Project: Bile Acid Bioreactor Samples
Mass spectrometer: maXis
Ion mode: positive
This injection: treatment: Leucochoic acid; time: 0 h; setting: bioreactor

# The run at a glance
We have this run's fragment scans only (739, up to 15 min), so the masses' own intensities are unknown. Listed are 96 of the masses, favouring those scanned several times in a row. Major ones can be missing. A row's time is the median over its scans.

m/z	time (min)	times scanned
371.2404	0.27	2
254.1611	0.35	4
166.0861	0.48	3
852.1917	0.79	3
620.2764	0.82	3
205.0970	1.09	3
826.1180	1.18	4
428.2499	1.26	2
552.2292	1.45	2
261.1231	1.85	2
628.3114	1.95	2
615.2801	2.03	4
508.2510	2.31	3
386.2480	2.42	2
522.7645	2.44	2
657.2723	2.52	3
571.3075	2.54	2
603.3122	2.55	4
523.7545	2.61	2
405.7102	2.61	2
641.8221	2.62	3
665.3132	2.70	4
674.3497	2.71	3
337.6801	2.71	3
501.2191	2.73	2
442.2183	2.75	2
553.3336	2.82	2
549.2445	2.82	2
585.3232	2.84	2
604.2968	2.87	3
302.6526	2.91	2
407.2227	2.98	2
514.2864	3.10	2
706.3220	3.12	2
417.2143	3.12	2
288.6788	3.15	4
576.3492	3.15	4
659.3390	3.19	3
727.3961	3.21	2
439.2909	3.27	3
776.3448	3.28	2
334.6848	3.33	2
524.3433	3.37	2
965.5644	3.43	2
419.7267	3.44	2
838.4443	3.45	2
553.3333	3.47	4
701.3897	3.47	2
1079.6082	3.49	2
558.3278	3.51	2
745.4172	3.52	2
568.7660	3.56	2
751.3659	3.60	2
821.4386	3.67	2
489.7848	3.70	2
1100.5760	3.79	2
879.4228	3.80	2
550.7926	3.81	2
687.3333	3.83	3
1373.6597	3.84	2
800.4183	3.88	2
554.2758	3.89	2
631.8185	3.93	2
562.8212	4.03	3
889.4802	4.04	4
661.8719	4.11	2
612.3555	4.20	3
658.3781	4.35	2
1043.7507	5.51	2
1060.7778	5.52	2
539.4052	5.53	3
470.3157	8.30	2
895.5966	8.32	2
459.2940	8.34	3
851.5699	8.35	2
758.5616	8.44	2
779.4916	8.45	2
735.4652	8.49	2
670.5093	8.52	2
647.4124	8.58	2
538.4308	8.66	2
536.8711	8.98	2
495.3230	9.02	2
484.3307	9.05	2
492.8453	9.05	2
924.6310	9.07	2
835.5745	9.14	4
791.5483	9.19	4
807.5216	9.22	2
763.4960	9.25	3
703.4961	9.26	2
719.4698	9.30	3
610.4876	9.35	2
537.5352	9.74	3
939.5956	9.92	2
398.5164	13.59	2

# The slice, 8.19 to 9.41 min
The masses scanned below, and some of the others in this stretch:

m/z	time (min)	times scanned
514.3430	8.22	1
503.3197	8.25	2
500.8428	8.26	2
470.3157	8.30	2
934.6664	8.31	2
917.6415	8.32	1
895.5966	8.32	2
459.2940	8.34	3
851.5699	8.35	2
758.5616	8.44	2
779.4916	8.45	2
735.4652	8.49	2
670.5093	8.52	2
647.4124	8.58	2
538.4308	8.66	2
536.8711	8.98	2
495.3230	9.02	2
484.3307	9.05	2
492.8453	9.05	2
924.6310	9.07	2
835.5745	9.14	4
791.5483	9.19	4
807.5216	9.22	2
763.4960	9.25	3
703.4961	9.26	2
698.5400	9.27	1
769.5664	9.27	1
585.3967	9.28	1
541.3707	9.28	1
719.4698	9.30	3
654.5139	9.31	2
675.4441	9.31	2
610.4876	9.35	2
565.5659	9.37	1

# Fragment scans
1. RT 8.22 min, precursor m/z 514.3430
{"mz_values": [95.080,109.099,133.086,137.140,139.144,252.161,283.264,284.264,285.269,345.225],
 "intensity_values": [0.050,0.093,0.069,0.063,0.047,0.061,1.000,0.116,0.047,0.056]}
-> Candidate ion formulas, none certain: C24H54NO6P2+, score 0.20.

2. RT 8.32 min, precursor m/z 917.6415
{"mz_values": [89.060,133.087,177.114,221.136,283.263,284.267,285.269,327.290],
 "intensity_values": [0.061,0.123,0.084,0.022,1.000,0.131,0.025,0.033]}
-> Ion formula C46H93O17+; adduct and structure open. Another ion of the same compound would help confirm this.
Peaks: 89.060 C4H9O2+ | 133.087 C6H13O3+ | 177.114 C8H17O4+ | 283.263 C18H35O2+

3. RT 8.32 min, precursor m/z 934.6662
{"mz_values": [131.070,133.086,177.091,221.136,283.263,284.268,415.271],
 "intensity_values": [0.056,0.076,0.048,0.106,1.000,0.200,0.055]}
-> Likely CCCCCCCCCCCCCCCC(=O)OCCOCCOCCOCCOCCOCCOCCOCCOCCOCCOCCOCCOCCOCCOCCO or a close isomer (C46H92O17, [M+NH4]+).
Peaks: 131.070 C6H11O3+ | 133.086 C6H13O3+ | 177.091 C11H13O2+ | 221.136 C10H21O5+ | 283.263 C18H35O2+ | 415.271 C22H39O7+

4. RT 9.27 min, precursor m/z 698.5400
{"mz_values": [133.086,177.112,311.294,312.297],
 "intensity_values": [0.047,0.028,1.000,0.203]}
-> [M+NH4]+ of C36H72O11; a weak lead is CCCCCCCCCCCCCCCCCC(=O)OCCOCCOCCOCCOCCOCCOCCOCCOCCO or something close to it. Class: Fatty Acyls.
Peaks: 133.086 C6H13O3+ | 311.294 C20H39O2+

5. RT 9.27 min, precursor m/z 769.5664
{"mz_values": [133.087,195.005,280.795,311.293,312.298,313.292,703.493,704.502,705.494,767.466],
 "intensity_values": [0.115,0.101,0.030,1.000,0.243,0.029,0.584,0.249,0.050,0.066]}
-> [M+H]+ of C40H80O13; a weak lead is CCCCCCCCCCCCCCCCCC(=O)OCCOCCOCCOCCOCCOCCOCCOCCOCCOCCOCCO or something close to it.
Peaks: 133.087 C6H13O3+ | 311.293 C20H39O2+ | 703.493 C38H71O11+

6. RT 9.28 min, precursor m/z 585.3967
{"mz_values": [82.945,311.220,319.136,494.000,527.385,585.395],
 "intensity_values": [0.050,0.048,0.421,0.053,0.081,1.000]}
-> [M+Na]+ of C30H58O9; a weak lead is CCCCCCCCCCCCCCCCCC(=O)OCCOCCOCCOCCOCCOCC(=O)O or something close to it. A better scan would help confirm this.

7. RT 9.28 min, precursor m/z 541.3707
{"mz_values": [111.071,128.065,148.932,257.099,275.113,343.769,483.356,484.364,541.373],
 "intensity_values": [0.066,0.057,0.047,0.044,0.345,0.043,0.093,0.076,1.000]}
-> Likely CCCCCCCCCCCCCCCCCC(=O)OCCOCCOCCOCCOCC(=O)O or a close isomer (C28H54O8, [M+Na]+). Class: Carboxylic acids and derivatives. A better scan would help confirm this.

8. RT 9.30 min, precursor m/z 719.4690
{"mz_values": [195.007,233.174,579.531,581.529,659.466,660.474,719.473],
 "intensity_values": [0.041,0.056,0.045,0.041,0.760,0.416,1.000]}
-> Elutes with scan 4, and together they fit one molecule, C36H72O11, as [M+NH4]+ there and [M+K]+ here. That would make the ion C36H72KO11+.

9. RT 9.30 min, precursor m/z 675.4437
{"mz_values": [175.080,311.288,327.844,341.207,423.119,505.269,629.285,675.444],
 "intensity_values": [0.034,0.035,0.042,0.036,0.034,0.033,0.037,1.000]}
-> Tentative composition C34H68KO10+. Another ion of the same compound would help confirm this.

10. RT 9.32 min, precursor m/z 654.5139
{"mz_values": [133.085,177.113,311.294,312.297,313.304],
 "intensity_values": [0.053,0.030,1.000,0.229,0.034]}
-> Likely CCCCCCCCCCCCCCCCCC(=O)OCCOCCOCCOCCOCCOCCOCCOCCO or a close isomer (C34H68O10, [M+NH4]+). Class: Fatty Acyls.
Peaks: 311.294 C20H39O2+

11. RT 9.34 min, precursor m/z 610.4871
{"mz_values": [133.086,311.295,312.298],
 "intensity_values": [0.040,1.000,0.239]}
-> [M+NH4]+ of C32H64O9; a weak lead is CCCCCCCCCCCCCCCCCC(=O)OCCOCCOCCOCCOCCOCCOCCO or something close to it. Class: Fatty Acyls.
Peaks: 311.295 C20H39O2+

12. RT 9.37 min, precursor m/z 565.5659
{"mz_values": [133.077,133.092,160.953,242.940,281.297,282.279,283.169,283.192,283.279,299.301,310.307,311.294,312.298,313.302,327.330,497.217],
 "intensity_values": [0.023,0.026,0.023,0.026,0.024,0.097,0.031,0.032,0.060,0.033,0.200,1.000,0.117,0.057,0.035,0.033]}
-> Candidate ion formulas, none certain: C36H73N2O2+, score 0.40.

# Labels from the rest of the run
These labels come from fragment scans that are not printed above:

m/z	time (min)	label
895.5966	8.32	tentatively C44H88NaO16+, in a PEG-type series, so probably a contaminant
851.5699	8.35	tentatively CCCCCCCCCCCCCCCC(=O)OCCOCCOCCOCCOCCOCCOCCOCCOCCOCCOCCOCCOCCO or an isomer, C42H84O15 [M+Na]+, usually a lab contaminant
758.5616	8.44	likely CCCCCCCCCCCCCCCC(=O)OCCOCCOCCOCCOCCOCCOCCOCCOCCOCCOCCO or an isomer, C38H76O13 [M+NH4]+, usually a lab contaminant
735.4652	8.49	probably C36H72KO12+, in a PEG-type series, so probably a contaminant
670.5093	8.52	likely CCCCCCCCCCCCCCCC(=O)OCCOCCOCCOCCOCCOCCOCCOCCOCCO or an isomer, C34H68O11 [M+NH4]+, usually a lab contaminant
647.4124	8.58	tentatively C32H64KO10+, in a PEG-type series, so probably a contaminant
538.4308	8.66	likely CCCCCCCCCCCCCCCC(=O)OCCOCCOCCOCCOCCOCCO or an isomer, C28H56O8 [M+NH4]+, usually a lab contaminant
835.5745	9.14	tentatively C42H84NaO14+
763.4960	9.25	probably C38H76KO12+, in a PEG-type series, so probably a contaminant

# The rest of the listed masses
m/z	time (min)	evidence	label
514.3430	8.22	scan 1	not assigned
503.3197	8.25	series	likely an ethoxylated polymer, one of a series 44.026 Da apart in neutral mass
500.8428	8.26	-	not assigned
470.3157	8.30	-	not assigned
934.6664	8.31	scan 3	likely CCCCCCCCCCCCCCCC(=O)OCCOCCOCCOCCOCCOCCOCCOCCOCCOCCOCCOCCOCCOCCOCCO or an isomer, C46H92O17 [M+NH4]+, usually a lab contaminant
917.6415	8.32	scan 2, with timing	probably [M+H]+ of the molecule that gives 934.6664 (C46H92O17), usually a lab contaminant
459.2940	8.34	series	likely an ethoxylated polymer, one of a series 44.026 Da apart in neutral mass
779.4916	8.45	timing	probably [M+K]+ of the molecule that gives 758.5616 (C38H76O13), usually a lab contaminant
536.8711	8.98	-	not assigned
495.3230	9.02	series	likely an ethoxylated polymer, one of a series 44.026 Da apart in neutral mass
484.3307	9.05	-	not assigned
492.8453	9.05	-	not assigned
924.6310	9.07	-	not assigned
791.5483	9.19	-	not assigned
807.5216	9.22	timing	probably [M+K]+ of the molecule that gives 769.5664 (C40H80O13), usually a lab contaminant
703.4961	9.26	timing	probably [M+Na]+ of the molecule that gives 698.5400 (C36H72O11), usually a lab contaminant
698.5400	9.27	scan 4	tentatively CCCCCCCCCCCCCCCCCC(=O)OCCOCCOCCOCCOCCOCCOCCOCCOCCO or an isomer, C36H72O11 [M+NH4]+, usually a lab contaminant
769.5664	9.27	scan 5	tentatively CCCCCCCCCCCCCCCCCC(=O)OCCOCCOCCOCCOCCOCCOCCOCCOCCOCCOCCO or an isomer, C40H80O13 [M+H]+, usually a lab contaminant
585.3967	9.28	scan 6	tentatively CCCCCCCCCCCCCCCCCC(=O)OCCOCCOCCOCCOCCOCC(=O)O or an isomer, C30H58O9 [M+Na]+, usually a lab contaminant
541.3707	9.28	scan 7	likely CCCCCCCCCCCCCCCCCC(=O)OCCOCCOCCOCCOCC(=O)O or an isomer, C28H54O8 [M+Na]+, usually a lab contaminant
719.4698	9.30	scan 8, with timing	probably [M+K]+ of the molecule that gives 698.5400 (C36H72O11), usually a lab contaminant
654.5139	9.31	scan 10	likely CCCCCCCCCCCCCCCCCC(=O)OCCOCCOCCOCCOCCOCCOCCOCCO or an isomer, C34H68O10 [M+NH4]+, usually a lab contaminant
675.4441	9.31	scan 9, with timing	probably [M+K]+ of the molecule that gives 654.5139 (C34H68O10), usually a lab contaminant
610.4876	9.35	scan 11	tentatively CCCCCCCCCCCCCCCCCC(=O)OCCOCCOCCOCCOCCOCCOCCO or an isomer, C32H64O9 [M+NH4]+, usually a lab contaminant
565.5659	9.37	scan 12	not assigned

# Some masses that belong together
- At 8.31 min, 2 masses probably come from one molecule, likely CCCCCCCCCCCCCCCC(=O)OCCOCCOCCOCCOCCOCCOCCOCCOCCOCCOCCOCCOCCOCCOCCO or an isomer (C46H92O17), usually a lab contaminant: 934.6664 [M+NH4]+ and 917.6415 [M+H]+.
- At 8.44 min, 2 masses probably come from one molecule, likely CCCCCCCCCCCCCCCC(=O)OCCOCCOCCOCCOCCOCCOCCOCCOCCOCCOCCO or an isomer (C38H76O13), usually a lab contaminant: 758.5616 [M+NH4]+ and 779.4916 [M+K]+.
- At 9.27 min, 3 masses probably come from one molecule, tentatively CCCCCCCCCCCCCCCCCC(=O)OCCOCCOCCOCCOCCOCCOCCOCCOCCO or an isomer (C36H72O11), usually a lab contaminant: 698.5400 [M+NH4]+, 703.4961 [M+Na]+ and 719.4698 [M+K]+.
- At 9.27 min, 2 masses probably come from one molecule, tentatively CCCCCCCCCCCCCCCCCC(=O)OCCOCCOCCOCCOCCOCCOCCOCCOCCOCCOCCO or an isomer (C40H80O13), usually a lab contaminant: 769.5664 [M+H]+ and 807.5216 [M+K]+.
- At 9.31 min, 2 masses probably come from one molecule, likely CCCCCCCCCCCCCCCCCC(=O)OCCOCCOCCOCCOCCOCCOCCOCCO or an isomer (C34H68O10), usually a lab contaminant: 654.5139 [M+NH4]+ and 675.4441 [M+K]+.